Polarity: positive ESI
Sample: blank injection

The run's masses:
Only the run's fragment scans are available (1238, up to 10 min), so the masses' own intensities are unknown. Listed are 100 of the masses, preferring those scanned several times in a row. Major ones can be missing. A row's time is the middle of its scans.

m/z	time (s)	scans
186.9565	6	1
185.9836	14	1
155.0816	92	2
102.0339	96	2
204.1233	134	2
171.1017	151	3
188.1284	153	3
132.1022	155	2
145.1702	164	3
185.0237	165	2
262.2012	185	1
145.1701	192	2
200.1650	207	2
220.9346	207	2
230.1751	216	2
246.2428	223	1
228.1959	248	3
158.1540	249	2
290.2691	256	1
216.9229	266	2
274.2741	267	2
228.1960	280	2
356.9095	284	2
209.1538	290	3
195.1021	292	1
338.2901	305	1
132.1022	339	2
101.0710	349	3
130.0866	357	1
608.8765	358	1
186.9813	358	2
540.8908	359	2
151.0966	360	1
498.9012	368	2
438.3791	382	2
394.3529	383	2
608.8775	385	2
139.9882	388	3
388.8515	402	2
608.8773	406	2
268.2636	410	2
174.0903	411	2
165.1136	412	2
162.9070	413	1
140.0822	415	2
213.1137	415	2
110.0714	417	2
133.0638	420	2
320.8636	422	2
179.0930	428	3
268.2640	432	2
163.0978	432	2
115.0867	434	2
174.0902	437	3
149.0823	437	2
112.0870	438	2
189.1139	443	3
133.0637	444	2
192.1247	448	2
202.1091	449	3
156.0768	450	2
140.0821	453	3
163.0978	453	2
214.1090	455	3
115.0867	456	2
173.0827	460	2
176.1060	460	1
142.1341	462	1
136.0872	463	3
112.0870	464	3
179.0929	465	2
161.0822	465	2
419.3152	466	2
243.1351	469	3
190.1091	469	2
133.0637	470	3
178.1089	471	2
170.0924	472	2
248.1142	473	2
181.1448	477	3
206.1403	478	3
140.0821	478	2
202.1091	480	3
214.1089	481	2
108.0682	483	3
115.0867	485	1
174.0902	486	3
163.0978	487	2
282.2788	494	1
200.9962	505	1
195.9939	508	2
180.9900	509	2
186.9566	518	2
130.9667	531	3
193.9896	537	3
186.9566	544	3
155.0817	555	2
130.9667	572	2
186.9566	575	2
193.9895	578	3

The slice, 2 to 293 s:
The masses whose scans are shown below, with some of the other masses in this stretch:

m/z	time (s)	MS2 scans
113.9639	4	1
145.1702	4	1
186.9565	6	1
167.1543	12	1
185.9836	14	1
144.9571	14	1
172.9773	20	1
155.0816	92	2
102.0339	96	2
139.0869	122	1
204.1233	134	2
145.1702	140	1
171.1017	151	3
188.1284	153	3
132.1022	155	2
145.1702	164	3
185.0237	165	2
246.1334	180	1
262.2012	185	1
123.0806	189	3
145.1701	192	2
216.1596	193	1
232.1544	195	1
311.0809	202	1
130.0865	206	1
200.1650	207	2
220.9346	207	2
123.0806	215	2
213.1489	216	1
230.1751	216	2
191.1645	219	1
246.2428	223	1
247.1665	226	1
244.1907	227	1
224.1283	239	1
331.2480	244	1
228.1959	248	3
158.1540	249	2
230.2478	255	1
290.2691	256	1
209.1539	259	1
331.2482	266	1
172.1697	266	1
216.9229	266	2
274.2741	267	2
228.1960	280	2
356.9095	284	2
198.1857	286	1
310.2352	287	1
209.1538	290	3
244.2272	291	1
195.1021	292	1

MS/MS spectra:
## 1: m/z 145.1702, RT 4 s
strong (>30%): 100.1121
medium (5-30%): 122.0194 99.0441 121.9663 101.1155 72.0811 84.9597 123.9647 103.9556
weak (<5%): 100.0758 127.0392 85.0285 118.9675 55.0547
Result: C8H21N2+; most likely C8H20N2 as [M+H]+. No structure assigned. Class: Organonitrogen compounds.
Assigned peaks:
72.0811: C4H10N+
100.1121: C6H14N+

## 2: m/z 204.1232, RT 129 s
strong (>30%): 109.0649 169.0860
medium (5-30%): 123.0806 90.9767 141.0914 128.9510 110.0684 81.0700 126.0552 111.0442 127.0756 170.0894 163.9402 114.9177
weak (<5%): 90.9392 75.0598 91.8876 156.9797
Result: C9H18NO4+; most likely C9H14O4 as [M+NH4]+. No structure assigned. Class: Lactones.
Assigned peaks:
81.0700: C6H9+
109.0649: C7H9O+
111.0442: C6H7O2+
123.0806: C8H11O+
127.0756: C7H11O2+
141.0914: C8H13O2+
169.0860: C9H13O3+
Structure candidates for C9H14O4 [M+NH4]+, most likely first:
3-(2,2-dimethyl-5-oxooxolan-3-yl)propanoic acid, CC1(C)OC(=O)CC1CCC(=O)O: 6%
3-hydroxy-5,5-dimethyl-3-(2-oxopropyl)oxolan-2-one, CC(=O)CC1(O)CC(C)(C)OC1=O: 4%
not listed: 90%

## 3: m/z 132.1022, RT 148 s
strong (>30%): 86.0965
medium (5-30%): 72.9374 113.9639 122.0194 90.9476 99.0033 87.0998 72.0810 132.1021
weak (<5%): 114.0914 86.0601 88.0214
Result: C6H14NO2+; most likely C6H13NO2 as [M+H]+. No structure assigned. Class: Carboxylic acids and derivatives.
Assigned peaks:
72.0810: C4H10N+
86.0965: C5H12N+
132.1021: C6H14NO2+ (precursor)
Structure candidates for C6H13NO2 [M+H]+, most likely first:
Leucine, CC(C)CC(N)C(=O)O: 23%
Isoleucine, CCC(C)C(N)C(=O)O: 12%
Norleucine, CCCCC(N)C(=O)O: 5%
not listed: 60%

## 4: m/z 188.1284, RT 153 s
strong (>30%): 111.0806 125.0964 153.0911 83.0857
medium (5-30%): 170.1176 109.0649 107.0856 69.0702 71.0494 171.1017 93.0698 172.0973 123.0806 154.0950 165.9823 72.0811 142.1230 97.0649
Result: Ion formula C9H18NO3+; adduct and structure open. Class: Lactones.
Assigned peaks:
69.0702: C5H9+
71.0494: C4H7O+
83.0857: C6H11+
93.0698: C7H9+
97.0649: C6H9O+
107.0856: C8H11+
109.0649: C7H9O+
111.0806: C7H11O+
123.0806: C8H11O+
125.0964: C8H13O+
153.0911: C9H13O2+
170.1176: C9H16NO2+
171.1017: C9H15O3+
172.0973: C8H14NO3+

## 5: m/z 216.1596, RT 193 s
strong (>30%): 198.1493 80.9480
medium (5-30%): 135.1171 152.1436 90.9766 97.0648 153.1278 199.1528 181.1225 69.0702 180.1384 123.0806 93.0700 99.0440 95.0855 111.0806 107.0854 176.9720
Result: Ion formula C11H22NO3+; adduct and structure open.
Assigned peaks:
69.0702: C5H9+
93.0700: C7H9+
95.0855: C7H11+
97.0648: C6H9O+
99.0440: C5H7O2+
107.0854: C8H11+
111.0806: C7H11O+
123.0806: C8H11O+
135.1171: C10H15+
152.1436: C10H18N+
153.1278: C10H17O+
180.1384: C11H18NO+
181.1225: C11H17O2+
198.1493: C11H20NO2+

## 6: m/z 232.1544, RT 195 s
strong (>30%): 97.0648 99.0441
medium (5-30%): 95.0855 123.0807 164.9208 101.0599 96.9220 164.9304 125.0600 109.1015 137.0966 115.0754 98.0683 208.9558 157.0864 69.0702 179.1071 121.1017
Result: C11H22NO4+; most likely C11H18O4 as [M+NH4]+. No structure assigned.
Assigned peaks:
69.0702: C5H9+
95.0855: C7H11+
97.0648: C6H9O+
99.0441: C5H7O2+
101.0599: C5H9O2+
109.1015: C8H13+
115.0754: C6H11O2+
121.1017: C9H13+
123.0807: C8H11O+
125.0600: C7H9O2+
137.0966: C9H13O+
157.0864: C8H13O3+
179.1071: C11H15O2+

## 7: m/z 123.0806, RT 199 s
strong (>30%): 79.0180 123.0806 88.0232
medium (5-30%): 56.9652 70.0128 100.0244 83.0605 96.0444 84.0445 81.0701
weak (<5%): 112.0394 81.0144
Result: C8H11O+; most likely C8H10O as [M+H]+. No structure assigned.
Assigned peaks:
79.0180: C5H3O+
81.0701: C6H9+
123.0806: C8H11O+ (precursor)

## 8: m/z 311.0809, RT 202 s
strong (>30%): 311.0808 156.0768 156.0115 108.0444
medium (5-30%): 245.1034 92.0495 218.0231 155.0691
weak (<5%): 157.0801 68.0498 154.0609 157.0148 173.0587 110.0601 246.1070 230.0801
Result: Putatively Sulfadimethoxine (C12H14N4O4S, [M+H]+): n1c(OC)cc(NS(=O)(=O)c2ccc(N)cc2)nc1OC The isomer Sulfadoxine (COc1ncnc(NS(=O)(=O)c2ccc(N)cc2)c1OC) fits about as well.
Assigned peaks:
92.0495: C6H6N+
108.0444: C6H6NO+
110.0601: C6H8NO+
154.0609: C6H8N3O2+
156.0115: C6H6NO2S+
156.0768: C6H10N3O2+
218.0231: C6H8N3O4S+
245.1034: C12H13N4O2+
311.0808: C12H15N4O4S+ (precursor)

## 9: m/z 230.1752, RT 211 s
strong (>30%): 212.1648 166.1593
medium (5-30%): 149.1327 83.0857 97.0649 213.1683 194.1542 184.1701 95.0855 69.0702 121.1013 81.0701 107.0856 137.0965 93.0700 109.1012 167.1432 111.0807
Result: C12H24NO3+; most likely C12H23NO3 as [M+H]+. No structure assigned. Class: Fatty Acyls.
Assigned peaks:
69.0702: C5H9+
81.0701: C6H9+
83.0857: C6H11+
93.0700: C7H9+
95.0855: C7H11+
97.0649: C6H9O+
107.0856: C8H11+
109.1012: C8H13+
111.0807: C7H11O+
121.1013: C9H13+
137.0965: C9H13O+
149.1327: C11H17+
166.1593: C11H20N+
167.1432: C11H19O+
184.1701: C11H22NO+
194.1542: C12H20NO+
212.1648: C12H22NO2+
Structure candidates for C12H23NO3 [M+H]+, most likely first:
12-amino-12-oxododecanoic acid, NC(=O)CCCCCCCCCCC(=O)O (in silico): 21%
not listed: 79%

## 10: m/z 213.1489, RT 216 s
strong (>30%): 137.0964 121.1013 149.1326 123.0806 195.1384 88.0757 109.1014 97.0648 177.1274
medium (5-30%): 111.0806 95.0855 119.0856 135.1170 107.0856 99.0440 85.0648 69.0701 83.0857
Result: C12H21O3+; most likely C12H20O3 as [M+H]+. No structure assigned.
Assigned peaks:
69.0701: C5H9+
83.0857: C6H11+
85.0648: C5H9O+
95.0855: C7H11+
97.0648: C6H9O+
99.0440: C5H7O2+
107.0856: C8H11+
109.1014: C8H13+
111.0806: C7H11O+
119.0856: C9H11+
121.1013: C9H13+
123.0806: C8H11O+
135.1170: C10H15+
137.0964: C9H13O+
149.1326: C11H17+
177.1274: C12H17O+
195.1384: C12H19O2+

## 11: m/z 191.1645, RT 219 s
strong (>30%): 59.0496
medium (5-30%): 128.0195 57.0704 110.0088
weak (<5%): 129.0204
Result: C10H23O3+; most likely C10H22O3 as [M+H]+. No structure assigned. Class: Organooxygen compounds.
Assigned peaks:
57.0704: C4H9+
59.0496: C3H7O+
Structure candidates for C10H22O3 [M+H]+, most likely first:
1-(1-butoxypropan-2-yloxy)propan-2-ol, CCCCOCC(C)OCC(C)O: 27%
2-(2-butoxypropoxy)propan-1-ol, CCCCOC(C)COC(C)CO: 5%
3-(3-butoxypropoxy)propan-1-ol, CCCCOCCCOCCCO (in silico): 3%
1-(2-butoxypropoxy)propan-2-ol, CCCCOC(C)COCC(C)O: 3%
not listed: 62%

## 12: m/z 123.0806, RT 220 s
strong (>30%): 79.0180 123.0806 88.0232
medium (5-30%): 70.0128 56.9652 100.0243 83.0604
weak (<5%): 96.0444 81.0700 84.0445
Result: C8H11O+; most likely C8H10O as [M+H]+. No structure assigned.
Assigned peaks:
79.0180: C5H3O+
123.0806: C8H11O+ (precursor)

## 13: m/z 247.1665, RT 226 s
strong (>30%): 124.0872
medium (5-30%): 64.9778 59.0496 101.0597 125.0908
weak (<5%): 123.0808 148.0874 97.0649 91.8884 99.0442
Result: Ion formula C12H19N6+; adduct and structure open.
Assigned peaks:
124.0872: C6H10N3+
148.0874: C8H10N3+

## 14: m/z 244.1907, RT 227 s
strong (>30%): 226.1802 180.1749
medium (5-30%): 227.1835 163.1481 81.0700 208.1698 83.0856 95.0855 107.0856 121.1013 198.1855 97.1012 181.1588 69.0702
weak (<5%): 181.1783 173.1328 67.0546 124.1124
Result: C13H26NO3+; most likely C13H25NO3 as [M+H]+. No structure assigned. Class: Fatty Acyls.
Assigned peaks:
67.0546: C5H7+
69.0702: C5H9+
81.0700: C6H9+
83.0856: C6H11+
95.0855: C7H11+
97.1012: C7H13+
107.0856: C8H11+
121.1013: C9H13+
163.1481: C12H19+
173.1328: C13H17+
180.1749: C12H22N+
181.1588: C12H21O+
198.1855: C12H24NO+
208.1698: C13H22NO+
226.1802: C13H24NO2+
Structure candidates for C13H25NO3 [M+H]+, most likely first:
13-amino-13-oxotridecanoic acid, NC(=O)CCCCCCCCCCCC(=O)O (in silico): 21%
not listed: 79%

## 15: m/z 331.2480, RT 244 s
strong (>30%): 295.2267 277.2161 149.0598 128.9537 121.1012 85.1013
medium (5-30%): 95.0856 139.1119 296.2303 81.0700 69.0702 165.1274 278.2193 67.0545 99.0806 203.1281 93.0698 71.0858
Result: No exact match. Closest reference: FA 18:1;O2 ([M+H]+ 315.2530), shifted by +15.9949 (+O). (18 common, 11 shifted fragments) Formula C18H34O5, [M+H]+. Treat the relationship as a lead only.
Assigned peaks:
67.0545: C5H7+
69.0702: C5H9+
71.0858: C5H11+
81.0700: C6H9+
85.1013: C6H13+
93.0698: C7H9+
95.0856: C7H11+
99.0806: C6H11O+
121.1012: C9H13+
139.1119: C9H15O+
149.0598: C9H9O2+
165.1274: C11H17O+
203.1281: C10H19O4+
277.2161: C18H29O2+
295.2267: C18H31O3+

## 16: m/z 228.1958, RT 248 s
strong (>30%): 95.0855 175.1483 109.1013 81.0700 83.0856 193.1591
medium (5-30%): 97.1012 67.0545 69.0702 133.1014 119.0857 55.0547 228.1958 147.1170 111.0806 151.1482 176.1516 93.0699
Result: Ion formula C13H26NO2+; adduct and structure open. Class: Fatty Acyls.
Assigned peaks:
55.0547: C4H7+
67.0545: C5H7+
69.0702: C5H9+
81.0700: C6H9+
83.0856: C6H11+
93.0699: C7H9+
95.0855: C7H11+
97.1012: C7H13+
109.1013: C8H13+
111.0806: C7H11O+
119.0857: C9H11+
133.1014: C10H13+
147.1170: C11H15+
151.1482: C11H19+
175.1483: C13H19+
193.1591: C13H21O+
228.1958: C13H26NO2+ (precursor)

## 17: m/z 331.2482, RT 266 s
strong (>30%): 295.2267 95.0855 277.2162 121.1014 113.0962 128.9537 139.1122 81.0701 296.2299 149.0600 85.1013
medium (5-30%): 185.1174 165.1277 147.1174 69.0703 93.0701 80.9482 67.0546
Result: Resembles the [M+H]+ spectrum of FA 18:1;O2 (m/z 315.2530); the precursor differs by +O. 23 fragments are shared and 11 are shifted. Likely C18H34O5, observed as [M+H]+. Reads as an extra oxygen (hydroxylated or oxidized form). The formula is firmer than the structure.
Assigned peaks:
67.0546: C5H7+
69.0703: C5H9+
81.0701: C6H9+
85.1013: C6H13+
93.0701: C7H9+
95.0855: C7H11+
113.0962: C7H13O+
121.1014: C9H13+
139.1122: C9H15O+
147.1174: C11H15+
149.0600: C9H9O2+
165.1277: C11H17O+
277.2162: C18H29O2+
295.2267: C18H31O3+

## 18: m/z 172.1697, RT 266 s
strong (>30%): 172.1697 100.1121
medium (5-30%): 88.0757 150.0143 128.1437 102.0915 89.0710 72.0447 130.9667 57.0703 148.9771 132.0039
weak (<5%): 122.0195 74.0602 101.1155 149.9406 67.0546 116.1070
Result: C10H22NO+; most likely C10H21NO as [M+H]+. No structure assigned.
Assigned peaks:
57.0703: C4H9+
67.0546: C5H7+
72.0447: C3H6NO+
74.0602: C3H8NO+
88.0757: C4H10NO+
100.1121: C6H14N+
102.0915: C5H12NO+
116.1070: C6H14NO+
128.1437: C8H18N+
172.1697: C10H22NO+ (precursor)
Structure candidates for C10H21NO [M+H]+, most likely first:
N,N-Dimethyloctanamide, CCCCCCCC(=O)N(C)C: 8%
N-pentylpentanamide, CCCCCNC(=O)CCCC: 5%
Decanamide, CCCCCCCCCC(N)=O: 5%
not listed: 82%

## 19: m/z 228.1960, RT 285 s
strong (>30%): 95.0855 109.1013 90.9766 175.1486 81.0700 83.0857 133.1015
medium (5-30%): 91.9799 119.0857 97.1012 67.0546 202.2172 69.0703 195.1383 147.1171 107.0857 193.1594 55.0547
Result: Ion formula C13H26NO2+; adduct and structure open.
Assigned peaks:
55.0547: C4H7+
67.0546: C5H7+
69.0703: C5H9+
81.0700: C6H9+
83.0857: C6H11+
95.0855: C7H11+
97.1012: C7H13+
107.0857: C8H11+
109.1013: C8H13+
119.0857: C9H11+
133.1015: C10H13+
147.1171: C11H15+
175.1486: C13H19+
193.1594: C13H21O+

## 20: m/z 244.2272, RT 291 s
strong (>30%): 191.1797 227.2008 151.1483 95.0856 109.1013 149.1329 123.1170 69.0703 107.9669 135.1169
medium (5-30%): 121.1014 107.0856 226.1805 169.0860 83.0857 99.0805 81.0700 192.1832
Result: Ion formula C14H30NO2+; adduct and structure open.
Assigned peaks:
69.0703: C5H9+
81.0700: C6H9+
83.0857: C6H11+
95.0856: C7H11+
99.0805: C6H11O+
107.0856: C8H11+
109.1013: C8H13+
121.1014: C9H13+
123.1170: C9H15+
149.1329: C11H17+
151.1483: C11H19+
191.1797: C14H23+
227.2008: C14H27O2+

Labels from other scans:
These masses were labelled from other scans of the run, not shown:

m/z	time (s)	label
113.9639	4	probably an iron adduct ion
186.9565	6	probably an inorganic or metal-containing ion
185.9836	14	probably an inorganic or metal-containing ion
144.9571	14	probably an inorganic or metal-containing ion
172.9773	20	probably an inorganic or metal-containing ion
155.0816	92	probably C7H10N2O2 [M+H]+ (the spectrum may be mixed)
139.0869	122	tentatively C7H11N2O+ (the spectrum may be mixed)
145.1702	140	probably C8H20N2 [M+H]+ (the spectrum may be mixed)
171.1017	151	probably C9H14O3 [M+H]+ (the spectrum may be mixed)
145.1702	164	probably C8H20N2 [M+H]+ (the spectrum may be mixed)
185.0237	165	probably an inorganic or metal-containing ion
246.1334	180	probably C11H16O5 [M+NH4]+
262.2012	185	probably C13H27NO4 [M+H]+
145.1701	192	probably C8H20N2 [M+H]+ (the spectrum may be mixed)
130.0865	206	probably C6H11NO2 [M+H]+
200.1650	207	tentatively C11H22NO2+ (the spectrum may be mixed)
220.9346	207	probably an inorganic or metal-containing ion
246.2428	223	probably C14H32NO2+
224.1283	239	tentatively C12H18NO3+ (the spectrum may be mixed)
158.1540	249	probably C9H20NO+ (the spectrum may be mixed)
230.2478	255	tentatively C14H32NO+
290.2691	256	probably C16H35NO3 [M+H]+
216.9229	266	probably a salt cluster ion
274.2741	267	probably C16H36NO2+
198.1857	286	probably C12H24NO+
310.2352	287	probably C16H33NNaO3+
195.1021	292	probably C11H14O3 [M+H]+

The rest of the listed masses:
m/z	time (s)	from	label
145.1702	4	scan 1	probably C8H20N2 [M+H]+
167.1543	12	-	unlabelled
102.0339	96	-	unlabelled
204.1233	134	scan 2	probably C9H14O4 [M+NH4]+
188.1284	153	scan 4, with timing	probably [M+NH4]+ of the molecule that gives 171.1017 (C9H14O3)
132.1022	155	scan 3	probably C6H13NO2 [M+H]+
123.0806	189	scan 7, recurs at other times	probably C8H10O [M+H]+ (perhaps background, or a peak's tail)
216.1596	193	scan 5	C11H22NO3+
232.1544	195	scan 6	probably C11H18O4 [M+NH4]+
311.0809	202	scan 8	putatively Sulfadimethoxine or an isomer, C12H14N4O4S [M+H]+, often an added standard
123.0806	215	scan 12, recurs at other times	probably C8H10O [M+H]+ (perhaps background, or a peak's tail)
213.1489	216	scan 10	probably C12H20O3 [M+H]+
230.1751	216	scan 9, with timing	probably [M+NH4]+ of the molecule that gives 213.1489 (C12H20O3)
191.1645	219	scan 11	probably C10H22O3 [M+H]+
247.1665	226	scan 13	C12H19N6+
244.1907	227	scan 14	probably C13H25NO3 [M+H]+
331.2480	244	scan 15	probably C18H34O5 [M+H]+
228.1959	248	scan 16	C13H26NO2+
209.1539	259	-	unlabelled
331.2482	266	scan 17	probably C18H34O5 [M+H]+
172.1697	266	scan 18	probably C10H21NO [M+H]+
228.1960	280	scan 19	C13H26NO2+
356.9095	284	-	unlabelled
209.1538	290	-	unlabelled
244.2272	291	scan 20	C14H30NO2+

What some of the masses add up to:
- At 151 s, 2 masses probably come from one molecule, C9H14O3: 171.1017 [M+H]+ and 188.1284 [M+NH4]+.
- At 216 s, 2 masses probably come from one molecule, C12H20O3: 213.1489 [M+H]+ and 230.1751 [M+NH4]+.